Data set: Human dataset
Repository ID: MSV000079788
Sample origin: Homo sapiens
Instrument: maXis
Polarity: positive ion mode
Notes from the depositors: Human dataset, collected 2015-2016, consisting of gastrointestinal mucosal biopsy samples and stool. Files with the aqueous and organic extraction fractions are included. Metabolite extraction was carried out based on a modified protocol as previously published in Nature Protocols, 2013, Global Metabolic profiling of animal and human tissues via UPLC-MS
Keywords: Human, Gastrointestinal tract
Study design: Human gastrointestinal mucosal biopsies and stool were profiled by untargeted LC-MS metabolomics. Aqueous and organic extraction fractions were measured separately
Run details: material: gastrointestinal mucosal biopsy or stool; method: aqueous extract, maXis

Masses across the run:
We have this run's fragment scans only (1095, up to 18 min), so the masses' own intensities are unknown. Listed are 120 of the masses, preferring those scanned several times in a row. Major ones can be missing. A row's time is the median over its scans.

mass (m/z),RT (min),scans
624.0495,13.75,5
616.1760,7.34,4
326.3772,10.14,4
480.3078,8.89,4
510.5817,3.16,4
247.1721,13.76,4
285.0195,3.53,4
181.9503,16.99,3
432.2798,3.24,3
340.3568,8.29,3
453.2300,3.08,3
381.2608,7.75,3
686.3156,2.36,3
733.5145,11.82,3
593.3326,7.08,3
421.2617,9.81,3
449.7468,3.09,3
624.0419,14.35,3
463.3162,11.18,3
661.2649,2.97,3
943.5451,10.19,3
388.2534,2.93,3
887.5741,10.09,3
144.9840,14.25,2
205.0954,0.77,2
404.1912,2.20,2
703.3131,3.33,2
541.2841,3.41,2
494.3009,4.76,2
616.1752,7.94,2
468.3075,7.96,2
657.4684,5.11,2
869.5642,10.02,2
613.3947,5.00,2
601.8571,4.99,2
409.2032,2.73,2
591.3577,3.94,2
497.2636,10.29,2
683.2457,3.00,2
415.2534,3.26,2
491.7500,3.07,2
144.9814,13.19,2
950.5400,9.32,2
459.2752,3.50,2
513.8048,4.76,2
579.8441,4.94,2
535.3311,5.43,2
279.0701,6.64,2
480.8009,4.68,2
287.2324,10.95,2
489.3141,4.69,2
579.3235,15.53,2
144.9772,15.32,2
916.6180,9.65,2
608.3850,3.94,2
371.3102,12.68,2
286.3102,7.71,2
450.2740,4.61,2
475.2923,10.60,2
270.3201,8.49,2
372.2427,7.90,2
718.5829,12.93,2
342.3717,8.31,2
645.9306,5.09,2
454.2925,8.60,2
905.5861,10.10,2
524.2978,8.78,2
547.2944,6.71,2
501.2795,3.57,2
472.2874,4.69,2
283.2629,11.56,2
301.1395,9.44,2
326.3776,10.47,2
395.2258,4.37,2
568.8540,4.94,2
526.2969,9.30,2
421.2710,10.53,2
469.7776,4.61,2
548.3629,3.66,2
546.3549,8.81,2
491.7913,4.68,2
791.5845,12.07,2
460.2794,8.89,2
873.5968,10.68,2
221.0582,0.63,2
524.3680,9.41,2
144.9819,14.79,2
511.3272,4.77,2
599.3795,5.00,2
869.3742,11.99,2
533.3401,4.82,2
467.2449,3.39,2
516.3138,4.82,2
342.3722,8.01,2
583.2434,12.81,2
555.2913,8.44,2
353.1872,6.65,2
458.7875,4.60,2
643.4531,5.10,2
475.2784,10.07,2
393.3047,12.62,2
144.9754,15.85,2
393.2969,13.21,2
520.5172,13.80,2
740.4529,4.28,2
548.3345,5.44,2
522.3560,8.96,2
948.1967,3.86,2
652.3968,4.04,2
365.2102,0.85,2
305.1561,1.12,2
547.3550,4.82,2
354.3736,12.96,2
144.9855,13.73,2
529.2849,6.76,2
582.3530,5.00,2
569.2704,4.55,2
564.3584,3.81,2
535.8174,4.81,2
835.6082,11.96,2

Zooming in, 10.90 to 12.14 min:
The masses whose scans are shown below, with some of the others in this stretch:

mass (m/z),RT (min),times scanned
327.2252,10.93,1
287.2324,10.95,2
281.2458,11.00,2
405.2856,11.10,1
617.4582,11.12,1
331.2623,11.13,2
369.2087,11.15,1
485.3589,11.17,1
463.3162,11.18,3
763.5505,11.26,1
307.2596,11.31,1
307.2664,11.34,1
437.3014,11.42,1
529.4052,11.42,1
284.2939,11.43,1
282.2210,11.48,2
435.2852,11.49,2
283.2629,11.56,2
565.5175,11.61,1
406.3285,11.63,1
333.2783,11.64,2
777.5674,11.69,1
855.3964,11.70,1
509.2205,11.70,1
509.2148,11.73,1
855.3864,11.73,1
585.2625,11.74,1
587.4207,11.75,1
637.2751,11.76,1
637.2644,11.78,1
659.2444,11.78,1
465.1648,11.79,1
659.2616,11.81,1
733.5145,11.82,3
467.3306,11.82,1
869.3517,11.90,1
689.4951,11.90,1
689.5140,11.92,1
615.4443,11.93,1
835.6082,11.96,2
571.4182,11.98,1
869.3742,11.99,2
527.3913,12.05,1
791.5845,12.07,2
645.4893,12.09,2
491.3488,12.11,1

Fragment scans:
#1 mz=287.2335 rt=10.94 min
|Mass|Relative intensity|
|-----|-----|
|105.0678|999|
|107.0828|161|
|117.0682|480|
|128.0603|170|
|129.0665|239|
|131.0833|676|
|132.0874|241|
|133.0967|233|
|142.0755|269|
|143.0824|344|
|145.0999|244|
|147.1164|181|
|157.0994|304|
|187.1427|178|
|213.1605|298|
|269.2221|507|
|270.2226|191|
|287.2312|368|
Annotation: Ion formula C20H31O+; adduct and structure open. A better scan would help confirm this. Some main peaks are unassigned, so the spectrum may be mixed.

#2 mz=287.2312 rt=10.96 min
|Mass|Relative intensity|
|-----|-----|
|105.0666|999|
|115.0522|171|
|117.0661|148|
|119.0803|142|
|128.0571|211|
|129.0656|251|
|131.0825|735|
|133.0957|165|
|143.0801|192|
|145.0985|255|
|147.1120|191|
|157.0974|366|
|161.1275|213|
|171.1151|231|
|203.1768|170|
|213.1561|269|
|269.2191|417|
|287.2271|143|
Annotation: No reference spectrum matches. Formula: undetermined. Mass differences fit H2O to 269.2191. Small ions: 133.0957 C5H13N2O2+, 119.0803 C4H11N2O2+.

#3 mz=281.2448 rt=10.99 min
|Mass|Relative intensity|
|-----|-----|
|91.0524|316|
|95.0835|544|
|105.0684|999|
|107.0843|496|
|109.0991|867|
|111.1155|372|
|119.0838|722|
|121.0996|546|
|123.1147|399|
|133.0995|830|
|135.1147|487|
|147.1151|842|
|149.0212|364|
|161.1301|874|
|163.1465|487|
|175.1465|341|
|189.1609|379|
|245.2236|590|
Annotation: Ion formula C18H33O2+; adduct and structure open. A better scan would help confirm this. Some main peaks are unassigned, so the spectrum may be mixed.

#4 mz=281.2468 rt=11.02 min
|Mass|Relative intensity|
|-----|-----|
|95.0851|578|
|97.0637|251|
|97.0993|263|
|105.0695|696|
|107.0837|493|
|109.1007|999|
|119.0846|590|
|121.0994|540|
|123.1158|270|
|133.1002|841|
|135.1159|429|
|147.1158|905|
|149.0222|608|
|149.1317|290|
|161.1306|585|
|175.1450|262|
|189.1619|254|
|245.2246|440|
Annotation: Likely formula C18H32O2 ([M+H]+, ion C18H33O2+).
Peaks:
  95.0851 C7H11+ (loss of C11H22O2)
  97.0637 C6H9O+ (loss of C12H24O)
  105.0695 C8H9+
  109.1007 C8H13+ (loss of C10H20O2)
  119.0846 C9H11+
  123.1158 C9H15+ (loss of C9H18O2)
  133.1002 C10H13+
  135.1159 C10H15+ (loss of C8H18O2)
  147.1158 C11H15+
  149.1317 C11H17+ (loss of C7H16O2)
  245.2246 C18H29+ (loss of 2 H2O)

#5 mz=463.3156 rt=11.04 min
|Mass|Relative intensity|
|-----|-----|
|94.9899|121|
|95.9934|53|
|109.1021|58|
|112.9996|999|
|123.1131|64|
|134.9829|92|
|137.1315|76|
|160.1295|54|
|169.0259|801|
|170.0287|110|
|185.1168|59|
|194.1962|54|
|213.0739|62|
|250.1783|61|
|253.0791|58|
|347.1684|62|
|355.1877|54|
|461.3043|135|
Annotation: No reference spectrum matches. Ranked ion formulas (unconfirmed): C24H48O6P+ 0.33. Small ions: 109.1021 C8H13+.

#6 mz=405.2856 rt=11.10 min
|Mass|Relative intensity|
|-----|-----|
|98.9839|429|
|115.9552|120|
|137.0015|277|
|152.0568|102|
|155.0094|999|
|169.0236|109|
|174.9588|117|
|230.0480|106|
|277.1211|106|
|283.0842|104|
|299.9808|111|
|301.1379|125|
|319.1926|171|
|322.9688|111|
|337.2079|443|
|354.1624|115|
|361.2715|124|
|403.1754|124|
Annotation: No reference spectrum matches. Formula: undetermined.

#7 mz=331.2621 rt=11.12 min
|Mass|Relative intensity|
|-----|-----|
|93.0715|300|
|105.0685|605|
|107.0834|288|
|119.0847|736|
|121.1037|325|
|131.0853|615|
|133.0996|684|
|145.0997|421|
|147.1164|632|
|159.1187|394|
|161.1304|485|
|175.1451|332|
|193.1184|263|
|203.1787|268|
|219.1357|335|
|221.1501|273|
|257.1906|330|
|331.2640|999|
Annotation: Ion formula C22H35O2+; adduct and structure open.

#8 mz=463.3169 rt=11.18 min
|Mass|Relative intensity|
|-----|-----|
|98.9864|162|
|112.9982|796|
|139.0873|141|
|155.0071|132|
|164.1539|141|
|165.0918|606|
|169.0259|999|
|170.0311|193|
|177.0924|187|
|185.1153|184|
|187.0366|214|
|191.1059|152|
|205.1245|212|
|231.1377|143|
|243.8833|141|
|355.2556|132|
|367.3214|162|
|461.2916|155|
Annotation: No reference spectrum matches. Formula: undetermined. Small ions: 139.0873 C7H11N2O+.

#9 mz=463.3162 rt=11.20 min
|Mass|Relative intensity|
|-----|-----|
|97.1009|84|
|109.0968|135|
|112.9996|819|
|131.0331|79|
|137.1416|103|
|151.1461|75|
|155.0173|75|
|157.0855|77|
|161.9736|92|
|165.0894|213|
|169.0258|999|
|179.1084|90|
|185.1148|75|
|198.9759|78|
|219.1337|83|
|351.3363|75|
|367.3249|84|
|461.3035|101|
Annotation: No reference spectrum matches. Formula: undetermined. Small ions: 97.1009 C7H13+.

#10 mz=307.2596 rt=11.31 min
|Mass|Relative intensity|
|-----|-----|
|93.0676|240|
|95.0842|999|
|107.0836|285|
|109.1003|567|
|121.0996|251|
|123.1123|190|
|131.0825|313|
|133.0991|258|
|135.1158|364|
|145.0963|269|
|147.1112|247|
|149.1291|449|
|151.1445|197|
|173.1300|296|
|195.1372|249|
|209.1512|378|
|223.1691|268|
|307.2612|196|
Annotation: Ion formula C20H35O2+; adduct and structure open. A better scan would help confirm this. Some main peaks are unassigned, so the spectrum may be mixed.

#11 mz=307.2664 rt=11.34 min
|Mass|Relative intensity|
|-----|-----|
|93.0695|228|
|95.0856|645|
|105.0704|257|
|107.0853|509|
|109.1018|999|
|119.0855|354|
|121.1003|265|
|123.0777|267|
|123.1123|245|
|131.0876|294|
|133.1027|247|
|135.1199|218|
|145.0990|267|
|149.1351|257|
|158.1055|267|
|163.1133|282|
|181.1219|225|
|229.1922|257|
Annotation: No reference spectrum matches. Formula: undetermined. Small ions: 107.0853 C8H11+, 105.0704 C8H9+, 95.0856 C7H11+, 93.0695 C7H9+.

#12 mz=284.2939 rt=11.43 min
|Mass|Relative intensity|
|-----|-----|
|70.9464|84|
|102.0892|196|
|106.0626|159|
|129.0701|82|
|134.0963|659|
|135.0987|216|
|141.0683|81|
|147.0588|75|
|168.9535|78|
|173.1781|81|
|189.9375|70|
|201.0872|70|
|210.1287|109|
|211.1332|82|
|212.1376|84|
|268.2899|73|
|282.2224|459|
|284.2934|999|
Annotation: Tentative composition C18H38NO+.

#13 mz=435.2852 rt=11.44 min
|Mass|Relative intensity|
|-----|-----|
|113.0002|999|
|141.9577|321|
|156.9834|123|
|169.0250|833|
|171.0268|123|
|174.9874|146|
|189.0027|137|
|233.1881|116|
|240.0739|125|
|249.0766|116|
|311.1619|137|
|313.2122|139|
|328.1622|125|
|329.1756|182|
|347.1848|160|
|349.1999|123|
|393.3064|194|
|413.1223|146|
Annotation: Tentative composition C22H44O6P+. A better scan would help confirm this. Some main peaks are unassigned, so the spectrum may be mixed.

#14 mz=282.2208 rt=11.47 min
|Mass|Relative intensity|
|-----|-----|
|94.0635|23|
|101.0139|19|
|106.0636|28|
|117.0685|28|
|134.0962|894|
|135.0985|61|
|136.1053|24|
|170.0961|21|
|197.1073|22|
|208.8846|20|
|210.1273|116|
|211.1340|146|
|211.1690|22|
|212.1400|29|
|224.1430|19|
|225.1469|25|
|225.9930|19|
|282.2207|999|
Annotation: Tentatively N-phenyl-4-(2,4,4-trimethylpentan-2-yl)aniline, CC(C)(C)CC(C)(C)c1ccc(Nc2ccccc2)cc1 (C20H27N, [M+H]+). Class: Benzene and substituted derivatives.
Peaks:
  134.0962 C9H12N+ (loss of C11H16)
  210.1273 C15H16N+ (loss of C5H12)
  282.2207 C20H28N+ precursor
Structure candidates for C20H27N [M+H]+, most likely first:
  0.54 N-phenyl-4-(2,4,4-trimethylpentan-2-yl)aniline, CC(C)(C)CC(C)(C)c1ccc(Nc2ccccc2)cc1
  0.10 DBDPA, CC(C)(C)c1ccc(Nc2ccc(C(C)(C)C)cc2)cc1
  0.06 4-(2-methylheptan-2-yl)-N-phenylaniline, CCCCCC(C)(C)c1ccc(Nc2ccccc2)cc1
  0.30 other

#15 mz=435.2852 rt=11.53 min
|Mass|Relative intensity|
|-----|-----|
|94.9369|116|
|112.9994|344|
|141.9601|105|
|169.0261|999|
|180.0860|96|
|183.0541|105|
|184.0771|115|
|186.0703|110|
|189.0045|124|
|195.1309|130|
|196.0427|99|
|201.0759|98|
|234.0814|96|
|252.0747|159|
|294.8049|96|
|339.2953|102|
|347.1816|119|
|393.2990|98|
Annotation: Tentative composition C22H44O6P+. A better scan would help confirm this.
Peaks:
  112.9994 CH6O4P+
  169.0261 C4H10O5P+

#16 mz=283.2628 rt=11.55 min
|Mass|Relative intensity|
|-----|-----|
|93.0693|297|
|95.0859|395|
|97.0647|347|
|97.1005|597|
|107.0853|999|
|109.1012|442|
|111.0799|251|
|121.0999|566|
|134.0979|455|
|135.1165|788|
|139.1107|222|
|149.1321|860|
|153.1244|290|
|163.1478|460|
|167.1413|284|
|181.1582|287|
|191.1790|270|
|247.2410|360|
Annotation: Likely formula C18H34O2 ([M+H]+, ion C18H35O2+). A better scan would help confirm this.
Peaks:
  93.0693 C7H9+
  95.0859 C7H11+ (loss of C11H24O2)
  97.0647 C6H9O+ (loss of C12H26O)
  97.1005 C7H13+ (loss of C11H22O2)
  107.0853 C8H11+
  109.1012 C8H13+ (loss of C10H22O2)
  111.0799 C7H11O+ (loss of C11H24O)
  121.0999 C9H13+
  135.1165 C10H15+
  139.1107 C9H15O+ (loss of C9H20O)
  149.1321 C11H17+
  167.1413 C11H19O+ (loss of C7H16O)
  181.1582 C12H21O+ (loss of C6H14O)
  247.2410 C18H31+ (loss of 2 H2O)

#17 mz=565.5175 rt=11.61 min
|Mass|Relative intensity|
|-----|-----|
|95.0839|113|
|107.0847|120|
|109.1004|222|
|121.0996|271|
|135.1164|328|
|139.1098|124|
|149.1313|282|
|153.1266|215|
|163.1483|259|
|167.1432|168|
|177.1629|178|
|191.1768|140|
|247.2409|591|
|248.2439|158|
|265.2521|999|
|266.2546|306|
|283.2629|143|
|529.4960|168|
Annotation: Comes out with scan 16, and the two masses fit one molecule, C18H34O2, as [M+H]+ there and [2M+H]+ here. So this ion is probably C36H69O4+.
Peaks:
  95.0839 C7H11+
  107.0847 C8H11+
  109.1004 C8H13+
  121.0996 C9H13+
  135.1164 C10H15+
  149.1313 C11H17+
  153.1266 C10H17O+
  163.1483 C12H19+
  167.1432 C11H19O+
  177.1629 C13H21+
  247.2409 C18H31+
  265.2521 C18H33O+
  283.2629 C18H35O2+
  529.4960 C36H65O2+ (loss of 2 H2O)

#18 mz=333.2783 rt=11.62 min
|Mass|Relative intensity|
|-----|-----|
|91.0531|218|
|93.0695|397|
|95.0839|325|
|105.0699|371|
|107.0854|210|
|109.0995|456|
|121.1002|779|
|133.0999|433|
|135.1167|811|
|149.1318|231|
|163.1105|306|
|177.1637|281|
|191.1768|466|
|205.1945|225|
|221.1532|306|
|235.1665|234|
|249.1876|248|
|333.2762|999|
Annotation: Probably FA 22:4, C22H36O2, as [M+H]+.
Peaks:
  91.0531 C7H7+
  93.0695 C7H9+
  95.0839 C7H11+
  105.0699 C8H9+
  107.0854 C8H11+
  121.1002 C9H13+
  133.0999 C10H13+
  135.1167 C10H15+ (loss of C12H22O2)
  149.1318 C11H17+ (loss of C11H20O2)
  163.1105 C11H15O+ (loss of C11H22O)
  177.1637 C13H21+ (loss of C9H16O2)
  205.1945 C15H25+ (loss of C7H12O2)
  221.1532 C14H21O2+ (loss of C8H16)
  235.1665 C15H23O2+ (loss of C7H14)
  333.2762 C22H37O2+ precursor

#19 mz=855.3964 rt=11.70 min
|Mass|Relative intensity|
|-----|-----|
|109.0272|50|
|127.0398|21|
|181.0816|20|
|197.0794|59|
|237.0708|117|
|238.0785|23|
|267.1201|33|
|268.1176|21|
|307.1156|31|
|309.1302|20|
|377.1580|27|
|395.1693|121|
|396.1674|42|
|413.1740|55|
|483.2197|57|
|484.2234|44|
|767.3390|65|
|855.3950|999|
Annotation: Tentative composition C40H64NaO18+.
Peaks:
  109.0272 C6H5O2+
  127.0398 C6H7O3+
  181.0816 C8H14NaO3+
  767.3390 C36H56NaO16+ (loss of C4H8O2)
  855.3950 C40H64NaO18+ precursor

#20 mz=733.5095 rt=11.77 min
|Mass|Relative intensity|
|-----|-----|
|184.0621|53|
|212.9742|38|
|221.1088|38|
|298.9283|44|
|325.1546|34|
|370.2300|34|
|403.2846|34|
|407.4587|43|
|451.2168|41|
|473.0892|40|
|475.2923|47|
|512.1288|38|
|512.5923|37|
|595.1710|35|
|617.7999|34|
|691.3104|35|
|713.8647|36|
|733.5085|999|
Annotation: Tentative composition C41H75NaO7P+. This ion alone may not settle the call.

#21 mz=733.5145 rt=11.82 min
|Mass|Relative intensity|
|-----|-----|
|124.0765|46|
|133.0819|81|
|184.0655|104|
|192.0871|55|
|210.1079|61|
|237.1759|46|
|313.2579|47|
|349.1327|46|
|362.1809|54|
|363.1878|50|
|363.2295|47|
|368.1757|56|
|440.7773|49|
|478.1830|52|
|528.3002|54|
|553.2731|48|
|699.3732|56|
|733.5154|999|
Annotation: Tentative composition C41H75NaO7P+. This ion alone may not settle the call.

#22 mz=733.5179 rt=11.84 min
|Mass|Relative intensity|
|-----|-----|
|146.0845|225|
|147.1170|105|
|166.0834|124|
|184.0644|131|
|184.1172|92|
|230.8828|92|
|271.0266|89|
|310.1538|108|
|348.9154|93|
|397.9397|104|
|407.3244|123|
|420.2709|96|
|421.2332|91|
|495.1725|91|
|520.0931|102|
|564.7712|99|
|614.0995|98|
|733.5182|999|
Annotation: Tentative composition C41H75NaO7P+. This ion alone may not settle the call.

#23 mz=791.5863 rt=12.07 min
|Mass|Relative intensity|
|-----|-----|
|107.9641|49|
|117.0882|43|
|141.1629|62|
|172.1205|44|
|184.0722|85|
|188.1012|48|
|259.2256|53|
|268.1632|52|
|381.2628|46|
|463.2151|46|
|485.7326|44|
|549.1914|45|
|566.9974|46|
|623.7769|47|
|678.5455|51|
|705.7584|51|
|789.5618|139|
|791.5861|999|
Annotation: Tentative composition C42H84N2O9P+. This ion alone may not settle the call.

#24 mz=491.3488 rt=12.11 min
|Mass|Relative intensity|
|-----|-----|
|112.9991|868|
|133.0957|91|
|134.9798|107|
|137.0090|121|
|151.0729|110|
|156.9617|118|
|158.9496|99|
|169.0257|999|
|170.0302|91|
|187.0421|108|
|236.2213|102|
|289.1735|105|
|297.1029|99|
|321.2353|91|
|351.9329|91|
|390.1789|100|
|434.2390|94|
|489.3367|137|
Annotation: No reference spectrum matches. Formula: undetermined. Small ions: 133.0957 C5H13N2O2+.

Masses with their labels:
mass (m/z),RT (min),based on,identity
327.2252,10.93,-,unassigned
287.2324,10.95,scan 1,probably C20H31O+ (the spectrum may be mixed)
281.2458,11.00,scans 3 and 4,probably C18H32O2 [M+H]+
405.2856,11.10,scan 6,unassigned
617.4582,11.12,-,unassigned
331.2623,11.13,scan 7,probably C22H35O2+
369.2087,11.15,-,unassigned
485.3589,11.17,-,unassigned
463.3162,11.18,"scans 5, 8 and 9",unassigned
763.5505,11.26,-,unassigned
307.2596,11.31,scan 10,probably C20H35O2+ (the spectrum may be mixed)
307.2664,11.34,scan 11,unassigned
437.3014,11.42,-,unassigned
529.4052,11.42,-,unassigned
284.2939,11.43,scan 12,tentatively C18H38NO+
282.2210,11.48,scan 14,"tentatively N-phenyl-4-(2,4,4-trimethylpentan-2-yl)aniline, C20H27N [M+H]+, usually a lab contaminant"
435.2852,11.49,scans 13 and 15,tentatively C22H44O6P+ (the spectrum may be mixed)
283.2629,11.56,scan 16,probably C18H34O2 [M+H]+
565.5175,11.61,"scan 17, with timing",probably [2M+H]+ of the molecule that gives 283.2629 (C18H34O2)
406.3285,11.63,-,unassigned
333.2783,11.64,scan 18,"likely FA 22:4, C22H36O2 [M+H]+"
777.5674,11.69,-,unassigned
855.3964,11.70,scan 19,tentatively C40H64NaO18+
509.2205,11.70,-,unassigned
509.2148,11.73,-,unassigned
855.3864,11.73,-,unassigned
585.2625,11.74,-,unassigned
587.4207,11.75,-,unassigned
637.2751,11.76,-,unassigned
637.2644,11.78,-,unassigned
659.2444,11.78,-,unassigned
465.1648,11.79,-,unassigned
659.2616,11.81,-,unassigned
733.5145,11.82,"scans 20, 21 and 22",tentatively C41H75NaO7P+
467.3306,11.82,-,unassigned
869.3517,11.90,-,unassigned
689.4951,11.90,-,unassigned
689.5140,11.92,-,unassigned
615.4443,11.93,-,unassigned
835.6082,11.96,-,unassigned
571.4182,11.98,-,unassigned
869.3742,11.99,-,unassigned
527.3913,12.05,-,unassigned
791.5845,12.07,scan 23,tentatively C42H84N2O9P+
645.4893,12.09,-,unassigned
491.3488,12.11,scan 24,unassigned

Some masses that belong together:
- At 11.56 min, 2 masses probably come from one molecule, C18H34O2: 283.2629 [M+H]+ and 565.5175 [2M+H]+.